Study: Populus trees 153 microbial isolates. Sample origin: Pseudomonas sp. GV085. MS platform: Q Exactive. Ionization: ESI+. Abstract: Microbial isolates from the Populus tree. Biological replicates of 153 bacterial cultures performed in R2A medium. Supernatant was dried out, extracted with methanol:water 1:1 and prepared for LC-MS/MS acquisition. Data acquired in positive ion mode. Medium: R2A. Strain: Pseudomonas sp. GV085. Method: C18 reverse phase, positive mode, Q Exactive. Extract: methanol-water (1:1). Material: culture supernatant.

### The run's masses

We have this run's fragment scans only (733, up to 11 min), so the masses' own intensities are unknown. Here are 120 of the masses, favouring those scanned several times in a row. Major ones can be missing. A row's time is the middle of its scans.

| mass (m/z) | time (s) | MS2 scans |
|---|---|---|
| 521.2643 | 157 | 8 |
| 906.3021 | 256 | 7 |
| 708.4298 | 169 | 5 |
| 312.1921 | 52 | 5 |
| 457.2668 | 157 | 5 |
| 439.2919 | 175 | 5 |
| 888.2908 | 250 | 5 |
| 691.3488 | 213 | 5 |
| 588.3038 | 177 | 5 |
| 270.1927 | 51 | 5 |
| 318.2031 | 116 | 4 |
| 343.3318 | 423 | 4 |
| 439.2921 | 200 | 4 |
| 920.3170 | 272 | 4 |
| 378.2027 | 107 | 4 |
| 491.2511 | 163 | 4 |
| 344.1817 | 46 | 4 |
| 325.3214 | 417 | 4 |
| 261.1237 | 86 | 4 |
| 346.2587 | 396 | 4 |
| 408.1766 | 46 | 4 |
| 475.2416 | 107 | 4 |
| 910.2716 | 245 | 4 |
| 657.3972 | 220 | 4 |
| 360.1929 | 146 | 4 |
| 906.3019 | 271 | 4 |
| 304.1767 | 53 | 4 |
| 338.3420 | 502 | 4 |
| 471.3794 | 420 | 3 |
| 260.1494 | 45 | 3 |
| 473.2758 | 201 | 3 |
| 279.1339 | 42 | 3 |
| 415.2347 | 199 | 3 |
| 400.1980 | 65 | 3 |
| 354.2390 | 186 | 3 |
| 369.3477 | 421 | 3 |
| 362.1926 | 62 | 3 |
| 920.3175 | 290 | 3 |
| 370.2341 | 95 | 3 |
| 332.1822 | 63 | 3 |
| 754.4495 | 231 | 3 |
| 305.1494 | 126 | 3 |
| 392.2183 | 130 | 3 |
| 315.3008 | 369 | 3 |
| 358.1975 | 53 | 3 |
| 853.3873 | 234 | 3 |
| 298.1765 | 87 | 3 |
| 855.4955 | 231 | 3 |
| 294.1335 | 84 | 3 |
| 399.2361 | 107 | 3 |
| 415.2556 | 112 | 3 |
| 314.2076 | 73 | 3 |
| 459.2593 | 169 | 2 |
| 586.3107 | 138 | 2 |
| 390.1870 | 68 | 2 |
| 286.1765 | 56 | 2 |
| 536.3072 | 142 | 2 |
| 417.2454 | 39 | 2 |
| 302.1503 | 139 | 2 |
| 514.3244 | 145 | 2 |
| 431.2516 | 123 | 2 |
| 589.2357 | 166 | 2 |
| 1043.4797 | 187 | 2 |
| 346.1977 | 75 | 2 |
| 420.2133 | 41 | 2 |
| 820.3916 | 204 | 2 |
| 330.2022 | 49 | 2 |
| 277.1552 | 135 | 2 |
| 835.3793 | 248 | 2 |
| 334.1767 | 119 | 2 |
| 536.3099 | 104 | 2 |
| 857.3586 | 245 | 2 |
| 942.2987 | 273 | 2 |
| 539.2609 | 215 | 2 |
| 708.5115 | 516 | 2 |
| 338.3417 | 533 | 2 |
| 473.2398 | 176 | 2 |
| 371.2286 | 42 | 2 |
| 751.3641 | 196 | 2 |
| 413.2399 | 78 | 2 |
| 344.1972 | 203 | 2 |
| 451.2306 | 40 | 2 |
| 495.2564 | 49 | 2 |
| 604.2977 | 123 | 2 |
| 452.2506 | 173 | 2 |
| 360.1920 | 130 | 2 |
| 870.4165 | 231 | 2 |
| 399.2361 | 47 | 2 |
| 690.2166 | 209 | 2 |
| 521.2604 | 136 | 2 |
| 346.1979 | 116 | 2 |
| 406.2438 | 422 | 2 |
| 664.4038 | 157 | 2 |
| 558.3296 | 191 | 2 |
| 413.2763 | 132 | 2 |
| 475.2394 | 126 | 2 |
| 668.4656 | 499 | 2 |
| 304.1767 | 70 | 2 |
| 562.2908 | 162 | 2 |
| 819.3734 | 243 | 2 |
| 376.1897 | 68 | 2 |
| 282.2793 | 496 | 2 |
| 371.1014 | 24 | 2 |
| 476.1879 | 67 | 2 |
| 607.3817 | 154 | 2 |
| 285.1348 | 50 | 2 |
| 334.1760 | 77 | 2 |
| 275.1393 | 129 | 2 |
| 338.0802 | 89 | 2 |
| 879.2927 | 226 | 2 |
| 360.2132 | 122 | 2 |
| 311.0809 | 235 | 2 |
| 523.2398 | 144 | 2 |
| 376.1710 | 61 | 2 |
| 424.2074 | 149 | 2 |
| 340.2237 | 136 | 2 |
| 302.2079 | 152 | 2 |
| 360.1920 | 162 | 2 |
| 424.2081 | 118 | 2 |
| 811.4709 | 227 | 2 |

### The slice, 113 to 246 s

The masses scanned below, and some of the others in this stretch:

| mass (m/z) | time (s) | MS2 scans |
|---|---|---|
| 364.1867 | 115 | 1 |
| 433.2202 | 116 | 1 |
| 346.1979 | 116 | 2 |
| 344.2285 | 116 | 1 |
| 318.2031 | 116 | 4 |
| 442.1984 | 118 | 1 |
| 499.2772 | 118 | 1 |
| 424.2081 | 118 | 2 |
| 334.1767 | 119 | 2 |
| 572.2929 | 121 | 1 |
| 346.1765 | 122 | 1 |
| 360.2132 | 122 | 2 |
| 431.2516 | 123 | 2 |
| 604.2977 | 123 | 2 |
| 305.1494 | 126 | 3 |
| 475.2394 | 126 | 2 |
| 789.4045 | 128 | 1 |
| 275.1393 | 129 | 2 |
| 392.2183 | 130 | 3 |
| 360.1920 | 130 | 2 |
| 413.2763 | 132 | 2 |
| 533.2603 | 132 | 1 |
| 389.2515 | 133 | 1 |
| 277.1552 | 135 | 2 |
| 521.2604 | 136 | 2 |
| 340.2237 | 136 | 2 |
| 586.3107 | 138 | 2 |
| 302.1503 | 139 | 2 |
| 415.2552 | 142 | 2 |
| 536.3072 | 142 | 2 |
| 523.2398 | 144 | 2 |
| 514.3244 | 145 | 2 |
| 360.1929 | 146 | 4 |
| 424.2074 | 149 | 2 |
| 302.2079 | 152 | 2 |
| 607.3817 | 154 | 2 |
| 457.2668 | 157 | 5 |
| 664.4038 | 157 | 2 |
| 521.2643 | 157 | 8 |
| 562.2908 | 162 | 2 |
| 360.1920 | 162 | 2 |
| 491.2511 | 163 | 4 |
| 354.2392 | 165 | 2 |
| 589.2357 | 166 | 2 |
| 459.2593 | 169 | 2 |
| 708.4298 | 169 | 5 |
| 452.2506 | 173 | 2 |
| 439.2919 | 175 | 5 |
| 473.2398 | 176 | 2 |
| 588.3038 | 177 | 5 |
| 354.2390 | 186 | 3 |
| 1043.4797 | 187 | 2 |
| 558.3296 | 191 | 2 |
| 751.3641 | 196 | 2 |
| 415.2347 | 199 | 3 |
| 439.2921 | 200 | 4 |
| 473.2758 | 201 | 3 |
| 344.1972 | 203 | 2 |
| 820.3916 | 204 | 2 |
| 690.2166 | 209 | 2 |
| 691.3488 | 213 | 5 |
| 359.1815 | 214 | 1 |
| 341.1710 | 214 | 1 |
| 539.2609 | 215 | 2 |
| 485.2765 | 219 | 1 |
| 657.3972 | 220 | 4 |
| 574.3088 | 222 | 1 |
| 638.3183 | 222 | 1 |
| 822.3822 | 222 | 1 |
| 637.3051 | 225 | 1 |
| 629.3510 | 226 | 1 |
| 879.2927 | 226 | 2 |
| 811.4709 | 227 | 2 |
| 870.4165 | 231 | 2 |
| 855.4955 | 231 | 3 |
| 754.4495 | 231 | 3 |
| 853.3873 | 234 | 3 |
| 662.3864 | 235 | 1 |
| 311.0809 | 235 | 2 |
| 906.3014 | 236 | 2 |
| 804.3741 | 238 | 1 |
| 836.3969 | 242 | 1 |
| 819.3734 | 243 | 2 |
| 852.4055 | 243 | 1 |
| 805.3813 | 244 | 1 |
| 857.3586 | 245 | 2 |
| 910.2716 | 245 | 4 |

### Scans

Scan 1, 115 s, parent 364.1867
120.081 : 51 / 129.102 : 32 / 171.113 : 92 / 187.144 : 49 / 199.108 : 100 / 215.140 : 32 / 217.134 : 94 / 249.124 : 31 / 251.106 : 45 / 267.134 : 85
[M+H]+ of C18H25N3O5; a weak lead is Pro-Thr-Phe, CC(O)C(NC(=O)C1CCCN1)C(=O)NC(Cc1ccccc1)C(=O)O or something close to it. Confidence 0.52.
Assigned peaks: 267.134 C13H19N2O4+ (loss of C5H7NO); 251.106 C17H15O2+; 249.124 C13H17N2O3+; 217.134 C13H17N2O+; 215.140 C10H19N2O3+; 199.108 C9H15N2O3+; 187.144 C9H19N2O2+; 171.113 C8H15N2O2+

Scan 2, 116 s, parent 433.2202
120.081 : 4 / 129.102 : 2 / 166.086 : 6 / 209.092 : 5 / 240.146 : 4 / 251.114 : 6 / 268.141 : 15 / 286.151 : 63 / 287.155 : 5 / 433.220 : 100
C20H29N6O5+; most likely C20H28N6O5 as [M+H]+. No structure assigned. Confidence 0.87.
Assigned peaks: 433.220 C20H29N6O5+ (precursor); 286.151 C11H20N5O4+; 268.141 C11H18N5O3+; 251.114 C11H15N4O3+; 240.146 C10H18N5O2+; 209.092 C10H13N2O3+; 166.086 C9H12NO2+

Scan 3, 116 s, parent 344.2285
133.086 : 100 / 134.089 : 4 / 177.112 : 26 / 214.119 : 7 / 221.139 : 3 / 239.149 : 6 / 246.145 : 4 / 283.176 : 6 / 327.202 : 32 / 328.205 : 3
[M+NH4]+ of C14H30O8, probably heptaethylene glycol, OCCOCCOCCOCCOCCOCCOCCO. Confidence 0.79. Class: Organooxygen compounds.
Structure candidates for C14H30O8 [M+NH4]+, most likely first: heptaethylene glycol, OCCOCCOCCOCCOCCOCCOCCO: 79%; none of these: 21%
Assigned peaks: 327.202 C14H31O8+ (loss of NH3); 283.176 C12H27O7+ (loss of C2H7NO); 239.149 C10H23O6+; 177.112 C8H17O4+; 133.086 C6H13O3+

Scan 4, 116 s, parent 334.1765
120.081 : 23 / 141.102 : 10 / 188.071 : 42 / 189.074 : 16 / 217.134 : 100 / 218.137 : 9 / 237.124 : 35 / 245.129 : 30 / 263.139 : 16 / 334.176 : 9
[M+H]+ of C17H23N3O4; a weak lead is Pro-Phe-Ala, CC(NC(=O)C(Cc1ccccc1)NC(=O)C1CCCN1)C(=O)O or something close to it. Confidence 0.52. Class: Polypeptides.
Structure candidates for C17H23N3O4 [M+H]+, most likely first: Pro-Phe-Ala, CC(NC(=O)C(Cc1ccccc1)NC(=O)C1CCCN1)C(=O)O: 37%; none of these: 63%
Assigned peaks: 334.176 C17H24N3O4+ (precursor); 263.139 C14H19N2O3+ (loss of C3H5NO); 245.129 C14H17N2O2+ (loss of C3H7NO2); 237.124 C12H17N2O3+ (loss of C5H7NO); 217.134 C13H17N2O+; 188.071 C11H10NO2+; 141.102 C7H13N2O+

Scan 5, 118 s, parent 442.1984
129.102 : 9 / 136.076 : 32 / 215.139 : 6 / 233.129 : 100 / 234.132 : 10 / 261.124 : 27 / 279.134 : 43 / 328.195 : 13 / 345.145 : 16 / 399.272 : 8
[M+H]+ of C23H27N3O6; a weak lead is Pro-Tyr-Tyr, O=C(O)C(Cc1ccc(O)cc1)NC(=O)C(Cc1ccc(O)cc1)NC(=O)C1CCCN1 or something close to it. Confidence 0.52. Class: Polypeptides.
Structure candidates for C23H27N3O6 [M+H]+, most likely first: Pro-Tyr-Tyr, O=C(O)C(Cc1ccc(O)cc1)NC(=O)C(Cc1ccc(O)cc1)NC(=O)C1CCCN1: 38%; none of these: 62%
Assigned peaks: 345.145 C18H21N2O5+ (loss of C5H7NO); 279.134 C14H19N2O4+; 261.124 C14H17N2O3+; 233.129 C13H17N2O2+; 215.139 C10H19N2O3+; 136.076 C8H10NO+

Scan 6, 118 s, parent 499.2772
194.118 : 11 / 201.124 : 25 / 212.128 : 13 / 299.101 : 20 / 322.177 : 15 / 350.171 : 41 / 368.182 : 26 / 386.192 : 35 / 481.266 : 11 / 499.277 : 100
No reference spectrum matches. Formula candidates: C23H39N4O8+ 0.33. Neutral losses: H2O to 481.266.

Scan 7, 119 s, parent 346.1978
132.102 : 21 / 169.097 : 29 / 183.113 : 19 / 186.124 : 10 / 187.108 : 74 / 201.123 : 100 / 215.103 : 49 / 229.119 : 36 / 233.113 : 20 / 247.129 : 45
[M+H]+ of C15H27N3O6; a weak lead is Ile-Asp-Val, CCC(C)C(N)C(=O)NC(CC(=O)O)C(=O)NC(C(=O)O)C(C)C or something close to it. Confidence 0.50. Class: Polypeptides.
Assigned peaks: 247.129 C10H19N2O5+ (loss of C5H9NO); 233.113 C9H17N2O5+; 229.119 C10H17N2O4+; 215.103 C9H15N2O4+; 201.123 C9H17N2O3+; 187.108 C8H15N2O3+; 186.124 C8H16N3O2+; 183.113 C9H15N2O2+; 169.097 C8H13N2O2+; 132.102 C6H14NO2+

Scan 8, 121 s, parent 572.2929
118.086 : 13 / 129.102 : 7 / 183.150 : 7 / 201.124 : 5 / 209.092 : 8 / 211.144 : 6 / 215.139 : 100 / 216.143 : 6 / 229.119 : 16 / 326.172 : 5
C25H42N5O10+; most likely C25H41N5O10 as [M+H]+. No structure assigned. Confidence 0.88.
Assigned peaks: 326.172 C15H24N3O5+; 229.119 C10H17N2O4+; 215.139 C10H19N2O3+; 211.144 C11H19N2O2+; 209.092 C10H13N2O3+; 201.124 C9H17N2O3+; 183.150 C10H19N2O+; 118.086 C5H12NO2+

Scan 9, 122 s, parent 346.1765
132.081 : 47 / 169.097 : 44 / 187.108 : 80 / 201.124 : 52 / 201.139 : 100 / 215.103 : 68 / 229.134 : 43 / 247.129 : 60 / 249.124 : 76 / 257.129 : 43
Ion formula probably C18H24N3O4+. This ion alone may not settle the call. Confidence 0.82.
Assigned peaks: 257.129 C15H17N2O2+ (loss of C3H7NO2); 249.124 C13H17N2O3+ (loss of C5H7NO); 229.134 C14H17N2O+; 215.103 C9H15N2O4+; 201.139 C13H17N2+; 201.124 C9H17N2O3+; 187.108 C8H15N2O3+; 169.097 C8H13N2O2+; 132.081 C9H10N+

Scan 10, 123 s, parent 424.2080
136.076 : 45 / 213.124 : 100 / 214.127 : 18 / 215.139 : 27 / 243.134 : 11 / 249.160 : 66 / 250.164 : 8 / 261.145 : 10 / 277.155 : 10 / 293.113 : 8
[M+H]+ of C20H29N3O7; a weak lead is Ile-Tyr-Glu, CCC(C)C(N)C(=O)NC(Cc1ccc(O)cc1)C(=O)NC(CCC(=O)O)C(=O)O or something close to it. Confidence 0.51.
Assigned peaks: 293.113 C14H17N2O5+; 277.155 C15H21N2O3+; 261.145 C11H21N2O5+; 249.160 C14H21N2O2+; 243.134 C11H19N2O4+; 215.139 C10H19N2O3+; 213.124 C10H17N2O3+; 136.076 C8H10NO+

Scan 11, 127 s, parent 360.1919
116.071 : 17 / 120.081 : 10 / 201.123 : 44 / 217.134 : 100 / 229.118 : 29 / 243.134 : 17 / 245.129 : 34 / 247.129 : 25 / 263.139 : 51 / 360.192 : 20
[M+H]+ of C19H25N3O4; a weak lead is Pro-Pro-Phe, O=C(O)C(Cc1ccccc1)NC(=O)C1CCCN1C(=O)C1CCCN1 or something close to it. Confidence 0.52.
Assigned peaks: 360.192 C19H26N3O4+ (precursor); 263.139 C14H19N2O3+ (loss of C5H7NO); 245.129 C14H17N2O2+; 243.134 C11H19N2O4+; 229.118 C10H17N2O4+; 217.134 C13H17N2O+; 201.123 C9H17N2O3+; 116.071 C5H10NO2+

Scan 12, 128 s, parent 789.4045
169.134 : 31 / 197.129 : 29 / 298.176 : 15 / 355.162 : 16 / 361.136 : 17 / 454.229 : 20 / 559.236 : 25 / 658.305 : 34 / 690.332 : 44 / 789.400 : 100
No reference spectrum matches. Formula: undetermined. Low-mass fragments fit 169.134 C9H17N2O+.

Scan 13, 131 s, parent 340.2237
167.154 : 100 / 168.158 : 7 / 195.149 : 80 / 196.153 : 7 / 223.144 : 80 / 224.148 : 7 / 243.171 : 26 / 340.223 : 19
Ion formula probably C17H30N3O4+. Confidence 0.78.
Assigned peaks: 340.223 C17H30N3O4+ (precursor); 243.171 C12H23N2O3+ (loss of C5H7NO); 223.144 C12H19N2O2+; 195.149 C11H19N2O+; 167.154 C10H19N2+

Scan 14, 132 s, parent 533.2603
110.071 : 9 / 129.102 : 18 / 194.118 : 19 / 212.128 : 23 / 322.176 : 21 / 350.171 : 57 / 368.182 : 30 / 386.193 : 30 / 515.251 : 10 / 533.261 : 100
Ion formula probably C26H37N4O8+. Confidence 0.57.
Assigned peaks: 533.261 C26H37N4O8+ (precursor); 515.251 C26H35N4O7+ (loss of H2O); 386.193 C17H28N3O7+; 368.182 C17H26N3O6+; 350.171 C17H24N3O5+; 322.176 C16H24N3O4+; 212.128 C11H18NO3+; 194.118 C11H16NO2+; 110.071 C5H8N3+

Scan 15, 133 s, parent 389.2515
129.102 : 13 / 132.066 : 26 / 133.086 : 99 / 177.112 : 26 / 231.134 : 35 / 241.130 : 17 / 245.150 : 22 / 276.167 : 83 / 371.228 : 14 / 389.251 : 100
Ion formula probably C16H33N6O5+. Confidence 0.67.
Assigned peaks: 389.251 C16H33N6O5+ (precursor); 276.167 C10H22N5O4+; 245.150 C11H21N2O4+; 241.130 C10H17N4O3+; 231.134 C10H19N2O4+; 177.112 C8H17O4+; 133.086 C6H13O3+; 132.066 C5H10NO3+

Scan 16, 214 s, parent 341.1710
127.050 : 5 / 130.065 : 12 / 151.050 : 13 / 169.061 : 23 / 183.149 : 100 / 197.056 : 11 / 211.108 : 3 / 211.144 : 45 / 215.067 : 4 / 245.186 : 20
Ion formula probably C16H25N2O6+. Confidence 0.88.
Assigned peaks: 215.067 C8H11N2O5+; 211.144 C11H19N2O2+; 197.056 C8H9N2O4+; 183.149 C10H19N2O+; 169.061 C7H9N2O3+; 151.050 C7H7N2O2+; 130.065 C9H8N+; 127.050 C5H7N2O2+

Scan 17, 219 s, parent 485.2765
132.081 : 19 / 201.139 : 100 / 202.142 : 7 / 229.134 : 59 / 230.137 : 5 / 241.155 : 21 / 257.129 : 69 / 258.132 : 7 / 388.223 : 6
C26H37N4O5+; most likely C26H36N4O5 as [M+H]+. No structure assigned. Confidence 0.95. Class: Carboxylic acids and derivatives.
Assigned peaks: 388.223 C21H30N3O4+ (loss of C5H7NO); 257.129 C15H17N2O2+; 241.155 C12H21N2O3+; 229.134 C14H17N2O+; 201.139 C13H17N2+; 132.081 C9H10N+

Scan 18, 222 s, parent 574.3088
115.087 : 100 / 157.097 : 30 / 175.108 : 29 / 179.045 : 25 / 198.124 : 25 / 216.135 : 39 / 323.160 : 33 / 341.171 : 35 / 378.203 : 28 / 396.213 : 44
C25H44N5O10+; most likely C25H43N5O10 as [M+H]+. No structure assigned. Confidence 0.87.
Assigned peaks: 396.213 C19H30N3O6+; 378.203 C19H28N3O5+; 341.171 C16H25N2O6+; 323.160 C16H23N2O5+; 216.135 C9H18N3O3+; 198.124 C9H16N3O2+; 179.045 C8H7N2O3+; 175.108 C7H15N2O3+; 157.097 C7H13N2O2+; 115.087 C5H11N2O+

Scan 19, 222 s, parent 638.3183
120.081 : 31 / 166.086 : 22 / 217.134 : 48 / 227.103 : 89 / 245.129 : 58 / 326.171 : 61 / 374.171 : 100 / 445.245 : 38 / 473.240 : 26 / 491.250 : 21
C33H44N5O8+; most likely C33H43N5O8 as [M+H]+. No structure assigned. Confidence 1.00.
Structure candidates for C33H43N5O8 [M+H]+, most likely first: CC(C)C(NC(=O)C(CCC(=O)O)NC(=O)C1CCCN1C(=O)C(N)Cc1ccccc1)C(=O)NC(Cc1ccccc1)C(=O)O (in silico): 22%; none of these: 78%
Assigned peaks: 491.250 C24H35N4O7+; 473.240 C24H33N4O6+; 445.245 C23H33N4O5+; 374.171 C19H24N3O5+; 326.171 C15H24N3O5+; 245.129 C14H17N2O2+; 227.103 C10H15N2O4+; 217.134 C13H17N2O+; 166.086 C9H12NO2+

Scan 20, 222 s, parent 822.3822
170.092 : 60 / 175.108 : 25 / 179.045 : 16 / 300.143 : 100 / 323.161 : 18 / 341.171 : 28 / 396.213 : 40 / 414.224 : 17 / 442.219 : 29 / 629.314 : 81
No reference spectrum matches. Formula: undetermined. Low-mass fragments fit 170.092 C7H12N3O2+.

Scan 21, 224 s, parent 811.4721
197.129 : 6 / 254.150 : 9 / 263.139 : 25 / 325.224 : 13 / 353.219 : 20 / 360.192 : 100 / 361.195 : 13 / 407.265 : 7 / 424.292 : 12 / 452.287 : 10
Ion formula probably C41H63N8O9+. Confidence 0.76.
Assigned peaks: 263.139 C14H19N2O3+; 254.150 C12H20N3O3+; 197.129 C10H17N2O2+

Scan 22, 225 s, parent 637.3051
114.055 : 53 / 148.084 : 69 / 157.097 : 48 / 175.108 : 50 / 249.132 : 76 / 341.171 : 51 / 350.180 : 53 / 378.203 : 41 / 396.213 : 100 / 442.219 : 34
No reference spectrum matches. Formula: undetermined. Low-mass fragments fit 157.097 C7H13N2O2+, 114.055 C5H8NO2+.

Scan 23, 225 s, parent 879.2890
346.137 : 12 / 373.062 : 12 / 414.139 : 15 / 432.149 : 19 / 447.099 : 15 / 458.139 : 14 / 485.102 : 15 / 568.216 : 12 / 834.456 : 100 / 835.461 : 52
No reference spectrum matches. Formula: undetermined.

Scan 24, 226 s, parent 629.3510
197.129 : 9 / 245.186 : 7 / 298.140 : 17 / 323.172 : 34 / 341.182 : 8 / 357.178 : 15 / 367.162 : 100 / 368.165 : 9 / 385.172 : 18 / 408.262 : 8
Ion formula probably C28H49N6O10+. Confidence 0.65.
Assigned peaks: 408.262 C20H34N5O4+; 385.172 C16H25N4O7+; 367.162 C16H23N4O6+; 357.178 C15H25N4O6+; 298.140 C13H20N3O5+; 245.186 C12H25N2O3+; 197.129 C10H17N2O2+

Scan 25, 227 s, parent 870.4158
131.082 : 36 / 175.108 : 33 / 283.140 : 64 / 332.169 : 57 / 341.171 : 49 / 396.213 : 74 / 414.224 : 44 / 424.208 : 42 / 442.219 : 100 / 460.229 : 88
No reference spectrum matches. Formula: undetermined. Low-mass fragments fit 131.082 C5H11N2O2+.

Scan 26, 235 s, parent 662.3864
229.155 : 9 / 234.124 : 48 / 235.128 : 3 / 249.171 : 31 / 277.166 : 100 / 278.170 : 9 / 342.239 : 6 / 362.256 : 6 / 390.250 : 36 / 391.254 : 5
Ion formula probably C32H52N7O8+. This ion alone may not settle the call. Confidence 0.50.
Assigned peaks: 362.256 C19H32N5O2+; 342.239 C17H32N3O4+; 277.166 C14H21N4O2+; 249.171 C13H21N4O+; 234.124 C12H16N3O2+; 229.155 C11H21N2O3+

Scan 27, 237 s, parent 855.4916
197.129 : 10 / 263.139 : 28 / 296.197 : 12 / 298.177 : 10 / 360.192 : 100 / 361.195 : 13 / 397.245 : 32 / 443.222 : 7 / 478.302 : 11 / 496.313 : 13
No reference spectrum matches. Formula: undetermined.

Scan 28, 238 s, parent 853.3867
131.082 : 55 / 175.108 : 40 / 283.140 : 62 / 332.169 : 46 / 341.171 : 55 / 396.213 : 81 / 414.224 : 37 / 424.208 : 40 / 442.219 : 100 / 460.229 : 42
Ion formula probably C32H57N10O17+. Confidence 0.67.
Structure candidates for C32H56N10O17 [M+H]+, most likely first: Gramibactin B, CCCCCCCC(=O)NC(C(=O)NC(C(=O)NC(C(=O)NC(CCC[N+]([O-])=NO)C(=O)NCC(=O)NC(CCC[N+]([O-])=NO)C(=O)O)C(C)O)C(C)O)C(O)C(=O)O: 16%; none of these: 84%
Assigned peaks: 283.140 C12H19N4O4+; 175.108 C7H15N2O3+; 131.082 C5H11N2O2+

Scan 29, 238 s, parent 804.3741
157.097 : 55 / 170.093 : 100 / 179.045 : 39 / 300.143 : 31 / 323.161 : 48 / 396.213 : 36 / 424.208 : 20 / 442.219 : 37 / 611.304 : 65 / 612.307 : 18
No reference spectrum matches. Formula: undetermined. Low-mass fragments fit 170.093 C7H12N3O2+, 157.097 C7H13N2O2+.

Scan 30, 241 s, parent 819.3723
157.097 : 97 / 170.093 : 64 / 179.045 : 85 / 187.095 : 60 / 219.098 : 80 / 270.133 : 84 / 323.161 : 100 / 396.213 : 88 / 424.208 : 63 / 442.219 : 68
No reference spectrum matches. Formula: undetermined. Low-mass fragments fit 170.093 C7H12N3O2+, 157.097 C7H13N2O2+.

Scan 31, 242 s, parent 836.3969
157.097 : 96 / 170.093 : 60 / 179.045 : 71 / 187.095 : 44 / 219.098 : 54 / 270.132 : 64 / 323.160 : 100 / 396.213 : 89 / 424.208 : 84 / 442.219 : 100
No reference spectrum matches. Formula: undetermined. Low-mass fragments fit 170.093 C7H12N3O2+, 157.097 C7H13N2O2+.

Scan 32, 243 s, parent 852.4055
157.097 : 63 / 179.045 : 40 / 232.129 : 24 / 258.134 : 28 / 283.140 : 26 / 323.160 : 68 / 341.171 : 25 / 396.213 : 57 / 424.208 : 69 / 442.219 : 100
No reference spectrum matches. Formula: undetermined. Low-mass fragments fit 157.097 C7H13N2O2+.

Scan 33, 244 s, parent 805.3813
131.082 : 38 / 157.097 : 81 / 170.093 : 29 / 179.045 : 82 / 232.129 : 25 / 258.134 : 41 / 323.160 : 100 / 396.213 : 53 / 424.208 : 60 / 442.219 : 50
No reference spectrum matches. Formula: undetermined. Low-mass fragments fit 170.093 C7H12N3O2+, 157.097 C7H13N2O2+, 131.082 C5H11N2O2+.

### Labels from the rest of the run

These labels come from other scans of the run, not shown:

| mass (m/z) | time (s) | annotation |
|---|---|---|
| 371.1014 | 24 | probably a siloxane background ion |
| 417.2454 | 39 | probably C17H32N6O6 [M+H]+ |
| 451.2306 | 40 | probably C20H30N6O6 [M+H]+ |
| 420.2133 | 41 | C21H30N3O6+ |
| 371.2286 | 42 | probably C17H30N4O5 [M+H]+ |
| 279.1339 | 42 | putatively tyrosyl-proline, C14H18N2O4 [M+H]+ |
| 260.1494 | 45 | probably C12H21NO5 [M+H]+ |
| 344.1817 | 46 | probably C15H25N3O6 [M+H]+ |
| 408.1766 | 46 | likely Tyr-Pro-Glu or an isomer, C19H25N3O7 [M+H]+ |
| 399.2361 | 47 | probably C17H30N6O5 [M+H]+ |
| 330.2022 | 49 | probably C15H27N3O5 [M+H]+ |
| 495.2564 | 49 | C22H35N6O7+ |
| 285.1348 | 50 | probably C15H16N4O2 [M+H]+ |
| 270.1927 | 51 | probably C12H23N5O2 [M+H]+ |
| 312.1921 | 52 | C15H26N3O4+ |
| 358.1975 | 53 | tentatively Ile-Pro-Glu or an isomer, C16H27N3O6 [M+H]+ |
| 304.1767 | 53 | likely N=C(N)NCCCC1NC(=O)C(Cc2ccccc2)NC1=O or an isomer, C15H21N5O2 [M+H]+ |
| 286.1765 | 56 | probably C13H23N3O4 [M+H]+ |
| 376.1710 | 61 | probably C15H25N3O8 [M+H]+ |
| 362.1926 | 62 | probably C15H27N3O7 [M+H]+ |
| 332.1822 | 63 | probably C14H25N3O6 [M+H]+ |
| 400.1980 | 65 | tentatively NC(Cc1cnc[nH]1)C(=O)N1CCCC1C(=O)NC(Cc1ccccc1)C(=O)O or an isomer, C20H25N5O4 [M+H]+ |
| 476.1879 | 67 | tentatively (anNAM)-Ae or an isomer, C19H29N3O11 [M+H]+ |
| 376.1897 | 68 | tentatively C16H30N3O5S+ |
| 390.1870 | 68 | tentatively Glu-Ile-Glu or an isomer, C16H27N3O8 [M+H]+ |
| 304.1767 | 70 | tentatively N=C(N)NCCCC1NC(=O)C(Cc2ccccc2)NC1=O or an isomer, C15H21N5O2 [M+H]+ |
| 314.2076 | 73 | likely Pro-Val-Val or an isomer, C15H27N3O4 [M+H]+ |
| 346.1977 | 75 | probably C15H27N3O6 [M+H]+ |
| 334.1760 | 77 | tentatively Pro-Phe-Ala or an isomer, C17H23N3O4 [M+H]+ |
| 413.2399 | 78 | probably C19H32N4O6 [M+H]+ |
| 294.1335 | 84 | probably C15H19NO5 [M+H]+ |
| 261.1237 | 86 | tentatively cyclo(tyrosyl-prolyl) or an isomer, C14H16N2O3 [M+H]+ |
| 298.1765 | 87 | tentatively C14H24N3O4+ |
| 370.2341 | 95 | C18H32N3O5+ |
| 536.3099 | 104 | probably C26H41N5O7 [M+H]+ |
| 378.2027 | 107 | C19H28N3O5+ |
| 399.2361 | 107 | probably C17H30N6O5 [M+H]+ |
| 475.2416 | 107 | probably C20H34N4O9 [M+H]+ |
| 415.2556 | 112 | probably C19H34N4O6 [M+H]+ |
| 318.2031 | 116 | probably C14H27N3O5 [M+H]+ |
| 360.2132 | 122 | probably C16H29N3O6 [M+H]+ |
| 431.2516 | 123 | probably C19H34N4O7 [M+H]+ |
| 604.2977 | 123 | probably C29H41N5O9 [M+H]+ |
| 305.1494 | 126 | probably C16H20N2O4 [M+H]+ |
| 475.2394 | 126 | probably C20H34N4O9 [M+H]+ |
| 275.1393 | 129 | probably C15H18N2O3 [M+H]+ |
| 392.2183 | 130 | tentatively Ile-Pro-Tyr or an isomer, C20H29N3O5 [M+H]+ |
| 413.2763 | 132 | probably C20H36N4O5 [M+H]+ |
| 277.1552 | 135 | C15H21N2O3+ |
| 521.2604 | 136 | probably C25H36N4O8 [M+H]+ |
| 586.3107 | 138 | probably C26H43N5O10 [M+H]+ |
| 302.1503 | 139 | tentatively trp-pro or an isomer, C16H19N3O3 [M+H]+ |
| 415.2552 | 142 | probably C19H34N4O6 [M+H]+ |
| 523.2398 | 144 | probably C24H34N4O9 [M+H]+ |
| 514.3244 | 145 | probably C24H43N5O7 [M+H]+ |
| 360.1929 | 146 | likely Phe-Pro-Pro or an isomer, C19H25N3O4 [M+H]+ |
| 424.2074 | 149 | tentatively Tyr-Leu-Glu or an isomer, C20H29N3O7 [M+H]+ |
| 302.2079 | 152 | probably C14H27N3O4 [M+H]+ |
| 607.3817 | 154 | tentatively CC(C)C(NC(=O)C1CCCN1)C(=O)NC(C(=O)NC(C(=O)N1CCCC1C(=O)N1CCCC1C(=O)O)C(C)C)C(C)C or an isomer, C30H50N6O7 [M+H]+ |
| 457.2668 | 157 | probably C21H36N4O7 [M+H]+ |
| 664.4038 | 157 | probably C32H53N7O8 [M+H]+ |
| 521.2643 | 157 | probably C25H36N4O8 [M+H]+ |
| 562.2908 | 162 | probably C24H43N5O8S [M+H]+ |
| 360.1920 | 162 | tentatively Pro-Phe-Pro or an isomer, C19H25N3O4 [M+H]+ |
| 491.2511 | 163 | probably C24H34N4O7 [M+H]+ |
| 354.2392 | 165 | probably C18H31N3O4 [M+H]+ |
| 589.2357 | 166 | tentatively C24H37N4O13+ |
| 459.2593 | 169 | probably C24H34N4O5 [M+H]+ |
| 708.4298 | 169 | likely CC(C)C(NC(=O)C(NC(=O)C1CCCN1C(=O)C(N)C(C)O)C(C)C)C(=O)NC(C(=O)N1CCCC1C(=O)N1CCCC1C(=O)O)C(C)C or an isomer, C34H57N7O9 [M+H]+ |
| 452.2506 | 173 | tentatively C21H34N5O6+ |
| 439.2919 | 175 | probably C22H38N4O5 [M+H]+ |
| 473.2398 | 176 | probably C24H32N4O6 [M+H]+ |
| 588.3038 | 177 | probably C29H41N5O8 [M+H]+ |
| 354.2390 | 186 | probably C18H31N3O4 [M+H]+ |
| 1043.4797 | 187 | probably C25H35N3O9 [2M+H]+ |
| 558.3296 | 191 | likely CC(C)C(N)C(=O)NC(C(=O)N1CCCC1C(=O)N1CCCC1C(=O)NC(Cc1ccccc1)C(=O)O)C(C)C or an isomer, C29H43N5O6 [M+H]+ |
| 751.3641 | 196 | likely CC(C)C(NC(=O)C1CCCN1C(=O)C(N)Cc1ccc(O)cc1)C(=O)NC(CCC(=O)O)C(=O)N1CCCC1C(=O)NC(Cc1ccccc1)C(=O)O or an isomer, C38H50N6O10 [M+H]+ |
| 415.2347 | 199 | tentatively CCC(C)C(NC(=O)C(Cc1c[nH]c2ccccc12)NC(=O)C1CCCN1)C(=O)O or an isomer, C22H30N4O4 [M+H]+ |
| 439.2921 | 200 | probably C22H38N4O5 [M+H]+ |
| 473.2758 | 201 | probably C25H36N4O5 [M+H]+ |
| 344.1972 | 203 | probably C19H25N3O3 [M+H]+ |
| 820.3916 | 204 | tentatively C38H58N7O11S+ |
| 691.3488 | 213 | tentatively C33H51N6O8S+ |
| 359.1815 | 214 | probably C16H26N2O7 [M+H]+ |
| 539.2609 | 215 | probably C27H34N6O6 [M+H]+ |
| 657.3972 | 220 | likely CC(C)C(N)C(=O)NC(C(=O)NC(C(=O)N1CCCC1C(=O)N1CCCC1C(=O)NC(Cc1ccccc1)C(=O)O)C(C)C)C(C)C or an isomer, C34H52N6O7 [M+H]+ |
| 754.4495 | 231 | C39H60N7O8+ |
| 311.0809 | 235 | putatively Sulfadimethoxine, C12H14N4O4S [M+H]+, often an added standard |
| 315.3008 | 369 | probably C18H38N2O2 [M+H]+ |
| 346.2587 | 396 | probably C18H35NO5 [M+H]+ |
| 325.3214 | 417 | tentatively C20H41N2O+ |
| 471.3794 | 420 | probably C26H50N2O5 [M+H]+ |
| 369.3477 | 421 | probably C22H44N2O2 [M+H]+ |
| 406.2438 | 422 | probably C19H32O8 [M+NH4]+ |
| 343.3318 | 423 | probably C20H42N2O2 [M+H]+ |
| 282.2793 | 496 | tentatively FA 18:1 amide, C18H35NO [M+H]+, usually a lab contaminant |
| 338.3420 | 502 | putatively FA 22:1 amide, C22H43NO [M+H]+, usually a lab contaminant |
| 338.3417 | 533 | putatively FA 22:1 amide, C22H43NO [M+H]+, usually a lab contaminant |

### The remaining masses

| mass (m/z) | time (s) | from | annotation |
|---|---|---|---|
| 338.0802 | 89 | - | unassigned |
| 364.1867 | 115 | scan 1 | tentatively Pro-Thr-Phe or an isomer, C18H25N3O5 [M+H]+ |
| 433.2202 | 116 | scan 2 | probably C20H28N6O5 [M+H]+ |
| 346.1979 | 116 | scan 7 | tentatively Ile-Asp-Val or an isomer, C15H27N3O6 [M+H]+ |
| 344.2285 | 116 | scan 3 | likely heptaethylene glycol, C14H30O8 [M+NH4]+, usually a lab contaminant |
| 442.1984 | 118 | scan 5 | tentatively Pro-Tyr-Tyr or an isomer, C23H27N3O6 [M+H]+ |
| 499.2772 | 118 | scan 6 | unassigned |
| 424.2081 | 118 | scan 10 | tentatively Ile-Tyr-Glu or an isomer, C20H29N3O7 [M+H]+ |
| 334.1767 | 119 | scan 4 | tentatively Pro-Phe-Ala or an isomer, C17H23N3O4 [M+H]+ |
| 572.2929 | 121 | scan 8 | probably C25H41N5O10 [M+H]+ |
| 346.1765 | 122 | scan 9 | tentatively C18H24N3O4+ |
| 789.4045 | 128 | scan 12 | unassigned |
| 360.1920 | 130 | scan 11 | tentatively Pro-Pro-Phe or an isomer, C19H25N3O4 [M+H]+ |
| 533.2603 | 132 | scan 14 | tentatively C26H37N4O8+ |
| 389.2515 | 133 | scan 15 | tentatively C16H33N6O5+ |
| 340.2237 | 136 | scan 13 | tentatively C17H30N3O4+ |
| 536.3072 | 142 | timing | probably [M+Na]+ of the molecule that gives 514.3244 (C24H43N5O7) |
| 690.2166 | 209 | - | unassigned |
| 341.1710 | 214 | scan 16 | tentatively C16H25N2O6+ |
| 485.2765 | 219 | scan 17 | probably C26H36N4O5 [M+H]+ |
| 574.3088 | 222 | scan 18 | probably C25H43N5O10 [M+H]+ |
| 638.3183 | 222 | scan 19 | probably C33H43N5O8 [M+H]+ |
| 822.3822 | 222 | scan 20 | unassigned |
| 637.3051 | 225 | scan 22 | unassigned |
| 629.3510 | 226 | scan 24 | tentatively C28H49N6O10+ |
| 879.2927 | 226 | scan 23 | unassigned |
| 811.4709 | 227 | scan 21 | tentatively C41H63N8O9+ |
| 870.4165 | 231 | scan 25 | unassigned |
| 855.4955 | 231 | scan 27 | unassigned |
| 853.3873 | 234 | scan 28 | tentatively C32H57N10O17+ |
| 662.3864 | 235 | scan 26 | tentatively C32H52N7O8+ |
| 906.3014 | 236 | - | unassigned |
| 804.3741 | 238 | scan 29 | unassigned |
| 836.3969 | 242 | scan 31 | unassigned |
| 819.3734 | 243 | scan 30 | unassigned |
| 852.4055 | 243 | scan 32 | unassigned |
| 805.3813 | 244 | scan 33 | unassigned |
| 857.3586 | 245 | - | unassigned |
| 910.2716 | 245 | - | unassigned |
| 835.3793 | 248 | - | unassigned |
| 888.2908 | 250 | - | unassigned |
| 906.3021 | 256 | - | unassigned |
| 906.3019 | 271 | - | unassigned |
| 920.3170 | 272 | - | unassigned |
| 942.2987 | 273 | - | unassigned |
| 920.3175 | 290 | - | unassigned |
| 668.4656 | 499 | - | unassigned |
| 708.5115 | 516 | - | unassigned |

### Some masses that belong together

- At 145 s, 2 masses probably come from one molecule, C24H43N5O7: 514.3244 [M+H]+ and 536.3072 [M+Na]+.